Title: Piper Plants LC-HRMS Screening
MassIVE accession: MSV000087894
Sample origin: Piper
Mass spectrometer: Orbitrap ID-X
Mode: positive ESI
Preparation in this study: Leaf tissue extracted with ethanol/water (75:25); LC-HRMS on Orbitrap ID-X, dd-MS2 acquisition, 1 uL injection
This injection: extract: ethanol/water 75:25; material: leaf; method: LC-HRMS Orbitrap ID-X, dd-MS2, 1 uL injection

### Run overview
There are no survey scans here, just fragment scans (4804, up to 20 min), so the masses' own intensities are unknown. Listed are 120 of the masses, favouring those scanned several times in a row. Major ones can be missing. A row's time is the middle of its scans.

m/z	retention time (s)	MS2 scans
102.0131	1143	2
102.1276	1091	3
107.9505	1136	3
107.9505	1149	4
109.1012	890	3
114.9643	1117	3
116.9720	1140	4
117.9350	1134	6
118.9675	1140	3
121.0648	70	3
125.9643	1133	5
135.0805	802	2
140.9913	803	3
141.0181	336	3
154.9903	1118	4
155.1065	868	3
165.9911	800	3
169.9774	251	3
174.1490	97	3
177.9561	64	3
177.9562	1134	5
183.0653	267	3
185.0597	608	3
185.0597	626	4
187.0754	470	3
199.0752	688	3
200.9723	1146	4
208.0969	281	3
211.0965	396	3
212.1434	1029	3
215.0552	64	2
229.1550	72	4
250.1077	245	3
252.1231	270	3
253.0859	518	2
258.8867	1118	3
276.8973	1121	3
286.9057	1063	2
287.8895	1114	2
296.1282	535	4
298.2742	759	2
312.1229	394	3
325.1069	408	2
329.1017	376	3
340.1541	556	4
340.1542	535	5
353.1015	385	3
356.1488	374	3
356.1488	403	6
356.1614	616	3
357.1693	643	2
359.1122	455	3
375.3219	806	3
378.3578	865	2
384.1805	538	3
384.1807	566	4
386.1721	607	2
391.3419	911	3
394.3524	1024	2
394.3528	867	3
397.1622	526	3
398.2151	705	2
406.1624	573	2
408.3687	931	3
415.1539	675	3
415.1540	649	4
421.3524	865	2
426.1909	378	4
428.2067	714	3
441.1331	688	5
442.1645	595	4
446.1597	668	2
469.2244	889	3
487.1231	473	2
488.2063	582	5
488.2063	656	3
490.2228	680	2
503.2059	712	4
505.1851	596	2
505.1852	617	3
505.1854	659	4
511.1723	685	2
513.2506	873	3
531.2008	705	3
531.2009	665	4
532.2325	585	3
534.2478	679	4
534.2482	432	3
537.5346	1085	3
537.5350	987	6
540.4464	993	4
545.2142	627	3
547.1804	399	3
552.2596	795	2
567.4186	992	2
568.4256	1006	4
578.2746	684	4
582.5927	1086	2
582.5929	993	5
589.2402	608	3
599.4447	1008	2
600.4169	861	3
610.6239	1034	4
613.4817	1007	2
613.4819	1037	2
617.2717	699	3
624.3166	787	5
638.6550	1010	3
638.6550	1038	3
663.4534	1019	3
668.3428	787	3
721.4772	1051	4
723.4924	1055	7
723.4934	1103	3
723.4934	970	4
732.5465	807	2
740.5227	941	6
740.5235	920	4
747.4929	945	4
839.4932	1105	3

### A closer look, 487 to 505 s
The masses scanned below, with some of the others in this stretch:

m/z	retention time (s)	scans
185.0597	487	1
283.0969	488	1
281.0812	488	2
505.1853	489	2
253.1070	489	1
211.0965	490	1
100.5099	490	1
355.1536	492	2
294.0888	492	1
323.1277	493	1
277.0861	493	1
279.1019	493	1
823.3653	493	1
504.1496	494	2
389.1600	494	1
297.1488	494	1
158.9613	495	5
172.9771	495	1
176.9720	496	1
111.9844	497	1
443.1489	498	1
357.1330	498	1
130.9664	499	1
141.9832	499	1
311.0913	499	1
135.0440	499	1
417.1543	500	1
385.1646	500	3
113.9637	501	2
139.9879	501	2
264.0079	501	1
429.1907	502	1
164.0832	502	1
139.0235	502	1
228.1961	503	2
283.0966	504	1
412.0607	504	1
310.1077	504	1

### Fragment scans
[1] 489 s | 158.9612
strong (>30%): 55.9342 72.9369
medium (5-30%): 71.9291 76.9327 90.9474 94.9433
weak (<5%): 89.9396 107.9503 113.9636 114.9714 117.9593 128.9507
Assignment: Reads as inorganic or metal-containing ion.

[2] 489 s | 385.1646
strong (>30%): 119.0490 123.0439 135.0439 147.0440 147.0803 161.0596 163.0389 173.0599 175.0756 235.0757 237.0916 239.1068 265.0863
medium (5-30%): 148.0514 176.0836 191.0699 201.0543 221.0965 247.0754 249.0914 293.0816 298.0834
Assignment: Best ion formula, uncertain: C22H25O6+.
Peak assignments:
  119.0490 = C8H7O+
  123.0439 = C7H7O2+
  135.0439 = C8H7O2+
  147.0440 = C9H7O2+
  147.0803 = C10H11O+
  148.0514 = C9H8O2+•
  161.0596 = C10H9O2+
  163.0389 = C9H7O3+
  173.0599 = C11H9O2+
  175.0756 = C11H11O2+
  176.0836 = C11H12O2+•
  191.0699 = C11H11O3+
  201.0543 = C12H9O3+
  221.0965 = C16H13O+
  235.0757 = C16H11O2+
  239.1068 = C16H15O2+
  249.0914 = C17H13O2+
  298.0834 = C17H14O5+•

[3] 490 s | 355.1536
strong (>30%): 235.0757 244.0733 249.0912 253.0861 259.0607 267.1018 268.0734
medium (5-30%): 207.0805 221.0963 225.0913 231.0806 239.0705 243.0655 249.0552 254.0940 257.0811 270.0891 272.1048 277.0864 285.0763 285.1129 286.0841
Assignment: C21H23O5+; most likely C21H22O5 as [M+H]+. No structure assigned.
Peak assignments:
  207.0805 = C15H11O+
  221.0963 = C16H13O+
  225.0913 = C15H13O2+
  235.0757 = C16H11O2+
  239.0705 = C15H11O3+
  243.0655 = C14H11O4+
  244.0733 = C14H12O4+•
  249.0912 = C17H13O2+
  253.0861 = C16H13O3+
  254.0940 = C16H14O3+•
  257.0811 = C15H13O4+
  267.1018 = C17H15O3+

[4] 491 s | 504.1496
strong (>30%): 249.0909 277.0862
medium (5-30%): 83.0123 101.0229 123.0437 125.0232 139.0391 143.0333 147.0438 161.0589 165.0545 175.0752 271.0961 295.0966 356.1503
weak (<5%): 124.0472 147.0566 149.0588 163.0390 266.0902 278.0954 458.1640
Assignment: By mass alone: 143.0333 C6H7O4+, 139.0391 C7H7O3+, 125.0232 C6H5O3+, 123.0437 C7H7O2+, 101.0229 C4H5O3+, 83.0123 C4H3O2+.

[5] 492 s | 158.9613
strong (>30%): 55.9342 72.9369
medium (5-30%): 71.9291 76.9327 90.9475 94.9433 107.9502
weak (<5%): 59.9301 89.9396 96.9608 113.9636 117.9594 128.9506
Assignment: Reads as salt cluster ion.

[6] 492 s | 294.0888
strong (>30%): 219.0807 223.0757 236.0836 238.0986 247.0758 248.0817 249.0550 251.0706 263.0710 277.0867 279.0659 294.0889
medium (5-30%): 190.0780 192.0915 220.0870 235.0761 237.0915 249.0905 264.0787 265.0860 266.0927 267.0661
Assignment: Neutral losses: CO to 266.0927, CH2O to 264.0787, CH2O2 to 248.0817, C2H2O3 to 220.0870.

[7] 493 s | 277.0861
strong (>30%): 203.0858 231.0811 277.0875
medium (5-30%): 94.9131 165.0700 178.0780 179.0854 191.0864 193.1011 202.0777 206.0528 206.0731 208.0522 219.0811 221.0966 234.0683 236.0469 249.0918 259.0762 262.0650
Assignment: Ion formula C18H13O3+; adduct and structure open.
Structure candidates for C18H12O3 [M+H]+, most likely first:
  Tanshinone I, Cc1coc2c1C(=O)C(=O)c1c-2ccc2c(C)cccc12, p=0.05
  Isotanshinone II, Cc1coc2c1C(=O)C(=O)c1ccc3c(C)cccc3c1-2, p=0.04
  4-hydroxy-5-(4-phenylphenyl)cyclohexa-3,5-diene-1,2-dione, O=C1C=C(O)C(c2ccc(-c3ccccc3)cc2)=CC1=O, p=0.04
  not listed, p=0.87
Peak assignments:
  165.0700 = C13H9+
  178.0780 = C14H10+•
  179.0854 = C14H11+
  193.1011 = C15H13+
  202.0777 = C16H10+•
  203.0858 = C16H11+
  206.0731 = C15H10O+•
  221.0966 = C16H13O+
  236.0469 = C15H8O3+•
  277.0875 = C18H13O3+ (precursor)

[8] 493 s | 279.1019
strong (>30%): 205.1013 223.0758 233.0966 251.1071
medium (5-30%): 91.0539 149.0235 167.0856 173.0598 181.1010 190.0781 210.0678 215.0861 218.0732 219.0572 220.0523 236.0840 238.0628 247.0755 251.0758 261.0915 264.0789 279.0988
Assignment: C18H15O3+; most likely C18H14O3 as [M+H]+. No structure assigned.
Structure candidates for C18H14O3 [M+H]+, most likely first:
  Dihydrotanshinone i, Cc1cccc2c3c(ccc12)C1=C(C(=O)C3=O)C(C)CO1, p=0.11
  not listed, p=0.89
Peak assignments:
  91.0539 = C7H7+
  149.0235 = C8H5O3+
  167.0856 = C13H11+
  173.0598 = C11H9O2+
  181.1010 = C14H13+
  190.0781 = C15H10+•
  205.1013 = C16H13+
  210.0678 = C14H10O2+•
  223.0758 = C15H11O2+
  238.0628 = C15H10O3+•
  247.0755 = C17H11O2+
  279.0988 = C18H15O3+ (precursor)

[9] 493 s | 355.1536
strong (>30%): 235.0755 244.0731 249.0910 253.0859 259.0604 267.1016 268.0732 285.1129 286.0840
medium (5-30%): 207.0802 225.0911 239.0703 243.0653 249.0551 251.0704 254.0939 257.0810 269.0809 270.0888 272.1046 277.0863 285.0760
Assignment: C21H23O5+; most likely C21H22O5 as [M+H]+. No structure assigned.
Peak assignments:
  207.0802 = C15H11O+
  225.0911 = C15H13O2+
  235.0755 = C16H11O2+
  239.0703 = C15H11O3+
  243.0653 = C14H11O4+
  244.0731 = C14H12O4+•
  249.0910 = C17H13O2+
  251.0704 = C16H11O3+
  253.0859 = C16H13O3+
  254.0939 = C16H14O3+•
  257.0810 = C15H13O4+
  259.0604 = C14H11O5+
  267.1016 = C17H15O3+
  268.0732 = C16H12O4+•
  269.0809 = C16H13O4+
  270.0888 = C16H14O4+•
  272.1046 = C16H16O4+•
  285.0760 = C16H13O5+

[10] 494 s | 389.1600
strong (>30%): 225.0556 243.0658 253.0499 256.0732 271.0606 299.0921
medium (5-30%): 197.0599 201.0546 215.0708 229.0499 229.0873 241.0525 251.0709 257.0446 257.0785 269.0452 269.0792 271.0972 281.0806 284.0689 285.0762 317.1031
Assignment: Best ion formula, uncertain: C21H25O7+.

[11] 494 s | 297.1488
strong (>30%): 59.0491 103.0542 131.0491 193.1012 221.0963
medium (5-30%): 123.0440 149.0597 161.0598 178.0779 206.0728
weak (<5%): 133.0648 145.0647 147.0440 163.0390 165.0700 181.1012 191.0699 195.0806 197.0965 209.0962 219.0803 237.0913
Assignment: Ion formula C19H21O3+; adduct and structure open.
Peak assignments:
  59.0491 = C3H7O+
  103.0542 = C8H7+
  123.0440 = C7H7O2+
  131.0491 = C9H7O+
  149.0597 = C9H9O2+
  161.0598 = C10H9O2+
  163.0390 = C9H7O3+
  178.0779 = C14H10+•
  193.1012 = C15H13+
  195.0806 = C14H11O+
  206.0728 = C15H10O+•
  221.0963 = C16H13O+

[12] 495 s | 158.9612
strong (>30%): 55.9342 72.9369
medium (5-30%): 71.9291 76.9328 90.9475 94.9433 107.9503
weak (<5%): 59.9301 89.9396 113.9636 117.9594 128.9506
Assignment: Reads as inorganic or metal-containing ion.

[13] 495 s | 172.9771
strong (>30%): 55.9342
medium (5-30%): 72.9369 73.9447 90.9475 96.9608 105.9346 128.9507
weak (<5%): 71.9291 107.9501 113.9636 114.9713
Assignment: Reads as inorganic or metal-containing ion.

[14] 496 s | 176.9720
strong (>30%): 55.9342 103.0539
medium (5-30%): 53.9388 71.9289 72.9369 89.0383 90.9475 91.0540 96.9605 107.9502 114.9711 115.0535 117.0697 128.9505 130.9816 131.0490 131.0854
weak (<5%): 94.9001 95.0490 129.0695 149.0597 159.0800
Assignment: Reads as inorganic or metal-containing ion.

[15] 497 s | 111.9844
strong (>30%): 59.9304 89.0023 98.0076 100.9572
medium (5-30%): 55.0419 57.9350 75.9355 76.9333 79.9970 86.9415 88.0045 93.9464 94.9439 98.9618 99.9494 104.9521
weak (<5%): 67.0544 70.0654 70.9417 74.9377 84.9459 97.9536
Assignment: Reads as inorganic or metal-containing ion.

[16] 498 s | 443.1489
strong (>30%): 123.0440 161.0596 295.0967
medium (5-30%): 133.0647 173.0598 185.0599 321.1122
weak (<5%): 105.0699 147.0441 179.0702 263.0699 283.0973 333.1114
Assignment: C27H23O6+; most likely C27H22O6 as [M+H]+. No structure assigned.
Peak assignments:
  123.0440 = C7H7O2+
  133.0647 = C9H9O+
  161.0596 = C10H9O2+
  173.0598 = C11H9O2+
  185.0599 = C12H9O2+
  295.0967 = C18H15O4+
  321.1122 = C20H17O4+

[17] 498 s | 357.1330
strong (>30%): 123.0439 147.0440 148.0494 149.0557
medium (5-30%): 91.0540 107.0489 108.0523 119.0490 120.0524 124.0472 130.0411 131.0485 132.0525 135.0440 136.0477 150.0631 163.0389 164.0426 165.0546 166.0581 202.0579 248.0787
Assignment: Best ion formula, uncertain: C20H21O6+. Another ion of the same compound would help confirm this. Much of the strong signal is not assigned to this ion.

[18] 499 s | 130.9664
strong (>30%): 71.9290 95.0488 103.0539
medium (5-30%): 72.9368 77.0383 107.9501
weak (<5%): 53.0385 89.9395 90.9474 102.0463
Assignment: Reads as inorganic or metal-containing ion. This scan alone may not settle the call.

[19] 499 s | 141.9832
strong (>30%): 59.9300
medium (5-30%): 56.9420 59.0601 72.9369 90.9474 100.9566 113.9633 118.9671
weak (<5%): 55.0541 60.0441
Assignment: Reads as inorganic or metal-containing ion.

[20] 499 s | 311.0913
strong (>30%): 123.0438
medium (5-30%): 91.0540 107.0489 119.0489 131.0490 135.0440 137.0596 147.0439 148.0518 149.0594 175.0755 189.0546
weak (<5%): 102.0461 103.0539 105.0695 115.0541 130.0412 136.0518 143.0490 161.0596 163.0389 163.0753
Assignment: Ion formula C18H15O5+; adduct and structure open.
Peak assignments:
  91.0540 = C7H7+
  103.0539 = C8H7+
  107.0489 = C7H7O+
  119.0489 = C8H7O+
  123.0438 = C7H7O2+
  131.0490 = C9H7O+
  135.0440 = C8H7O2+
  137.0596 = C8H9O2+
  147.0439 = C9H7O2+
  148.0518 = C9H8O2+•
  149.0594 = C9H9O2+
  175.0755 = C11H11O2+
  189.0546 = C11H9O3+

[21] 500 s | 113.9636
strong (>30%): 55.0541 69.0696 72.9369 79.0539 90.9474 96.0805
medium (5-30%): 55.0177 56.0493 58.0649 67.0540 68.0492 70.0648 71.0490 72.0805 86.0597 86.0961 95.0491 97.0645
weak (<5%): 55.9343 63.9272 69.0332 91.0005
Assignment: Unknown.

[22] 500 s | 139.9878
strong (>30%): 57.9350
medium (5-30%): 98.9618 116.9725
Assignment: Reads as inorganic or metal-containing ion.

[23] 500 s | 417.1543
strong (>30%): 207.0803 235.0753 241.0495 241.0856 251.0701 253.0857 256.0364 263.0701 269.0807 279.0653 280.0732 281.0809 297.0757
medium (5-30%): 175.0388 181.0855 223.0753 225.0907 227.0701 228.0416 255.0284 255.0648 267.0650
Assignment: C22H25O8+; most likely C22H24O8 as [M+H]+. No structure assigned.
Peak assignments:
  175.0388 = C10H7O3+
  181.0855 = C10H13O3+
  207.0803 = C15H11O+
  223.0753 = C15H11O2+
  225.0907 = C15H13O2+
  227.0701 = C14H11O3+
  228.0416 = C13H8O4+•
  235.0753 = C16H11O2+
  241.0495 = C14H9O4+
  241.0856 = C15H13O3+
  251.0701 = C16H11O3+
  253.0857 = C16H13O3+
  255.0648 = C15H11O4+
  256.0364 = C14H8O5+•
  267.0650 = C16H11O4+
  269.0807 = C16H13O4+
  280.0732 = C17H12O4+•
  281.0809 = C17H13O4+
  297.0757 = C17H13O5+

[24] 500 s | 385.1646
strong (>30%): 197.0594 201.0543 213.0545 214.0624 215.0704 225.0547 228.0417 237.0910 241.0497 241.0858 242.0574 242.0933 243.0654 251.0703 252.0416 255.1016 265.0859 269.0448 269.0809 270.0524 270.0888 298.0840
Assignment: Ion formula C22H25O6+; adduct and structure open.
Peak assignments:
  197.0594 = C13H9O2+
  201.0543 = C12H9O3+
  213.0545 = C13H9O3+
  214.0624 = C13H10O3+•
  215.0704 = C13H11O3+
  225.0547 = C14H9O3+
  228.0417 = C13H8O4+•
  237.0910 = C16H13O2+
  241.0497 = C14H9O4+
  241.0858 = C15H13O3+
  242.0574 = C14H10O4+•
  242.0933 = C15H14O3+•
  243.0654 = C14H11O4+
  251.0703 = C16H11O3+
  252.0416 = C15H8O4+•
  255.1016 = C16H15O3+
  265.0859 = C17H13O3+
  269.0448 = C15H9O5+
  269.0809 = C16H13O4+
  270.0524 = C15H10O5+•
  270.0888 = C16H14O4+•

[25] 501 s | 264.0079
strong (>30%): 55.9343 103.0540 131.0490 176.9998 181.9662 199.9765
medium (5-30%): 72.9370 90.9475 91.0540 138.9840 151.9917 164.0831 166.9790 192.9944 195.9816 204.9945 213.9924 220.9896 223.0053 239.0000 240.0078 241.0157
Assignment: Likely iron adduct ion: FeC11H12O4+.

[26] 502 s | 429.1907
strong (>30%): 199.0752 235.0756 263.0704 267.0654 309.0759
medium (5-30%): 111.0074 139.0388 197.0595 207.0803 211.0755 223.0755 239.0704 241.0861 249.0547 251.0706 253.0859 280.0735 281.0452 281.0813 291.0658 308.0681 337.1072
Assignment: C24H29O7+; most likely C24H28O7 as [M+H]+. No structure assigned.
Peak assignments:
  111.0074 = C5H3O3+
  139.0388 = C7H7O3+
  197.0595 = C13H9O2+
  199.0752 = C13H11O2+
  207.0803 = C15H11O+
  211.0755 = C14H11O2+
  223.0755 = C15H11O2+
  235.0756 = C16H11O2+
  239.0704 = C15H11O3+
  241.0861 = C15H13O3+
  251.0706 = C16H11O3+
  253.0859 = C16H13O3+
  267.0654 = C16H11O4+

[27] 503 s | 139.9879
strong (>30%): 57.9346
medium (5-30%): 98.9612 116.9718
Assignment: Reads as inorganic or metal-containing ion.

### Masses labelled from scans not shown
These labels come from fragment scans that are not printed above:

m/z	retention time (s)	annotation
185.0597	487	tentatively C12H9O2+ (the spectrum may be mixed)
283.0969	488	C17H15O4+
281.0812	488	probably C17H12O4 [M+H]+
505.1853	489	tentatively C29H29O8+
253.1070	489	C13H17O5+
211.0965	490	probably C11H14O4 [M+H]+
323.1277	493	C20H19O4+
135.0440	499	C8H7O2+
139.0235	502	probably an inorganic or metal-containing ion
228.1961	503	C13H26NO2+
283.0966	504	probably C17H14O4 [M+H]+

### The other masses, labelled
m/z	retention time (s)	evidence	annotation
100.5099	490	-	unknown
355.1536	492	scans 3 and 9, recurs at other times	probably C21H22O5 [M+H]+ (perhaps background, or a peak's tail)
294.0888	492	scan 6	unknown
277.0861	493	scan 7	C18H13O3+
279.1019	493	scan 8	probably C18H14O3 [M+H]+
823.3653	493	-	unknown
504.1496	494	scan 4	unknown
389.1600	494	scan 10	tentatively C21H25O7+
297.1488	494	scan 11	C19H21O3+
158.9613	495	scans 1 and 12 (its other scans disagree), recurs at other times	probably an inorganic or metal-containing ion (perhaps background, or a peak's tail)
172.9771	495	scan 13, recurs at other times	probably an inorganic or metal-containing ion (perhaps background, or a peak's tail)
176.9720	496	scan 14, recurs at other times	probably an inorganic or metal-containing ion (perhaps background, or a peak's tail)
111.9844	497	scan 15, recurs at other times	probably an inorganic or metal-containing ion (perhaps background, or a peak's tail)
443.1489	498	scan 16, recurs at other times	probably C27H22O6 [M+H]+ (perhaps background, or a peak's tail)
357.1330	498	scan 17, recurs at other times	tentatively C20H21O6+ (the spectrum may be mixed) (perhaps background, or a peak's tail)
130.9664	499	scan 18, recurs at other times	probably an inorganic or metal-containing ion (perhaps background, or a peak's tail)
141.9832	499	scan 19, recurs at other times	probably an inorganic or metal-containing ion (perhaps background, or a peak's tail)
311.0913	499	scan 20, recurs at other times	C18H15O5+ (perhaps background, or a peak's tail)
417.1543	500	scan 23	probably C22H24O8 [M+H]+
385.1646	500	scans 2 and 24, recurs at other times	tentatively C22H25O6+ (perhaps background, or a peak's tail)
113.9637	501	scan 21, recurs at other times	unknown (perhaps background, or a peak's tail)
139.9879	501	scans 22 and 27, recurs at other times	probably an inorganic or metal-containing ion (perhaps background, or a peak's tail)
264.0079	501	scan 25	probably an iron adduct ion
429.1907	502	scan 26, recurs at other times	probably C24H28O7 [M+H]+ (perhaps background, or a peak's tail)
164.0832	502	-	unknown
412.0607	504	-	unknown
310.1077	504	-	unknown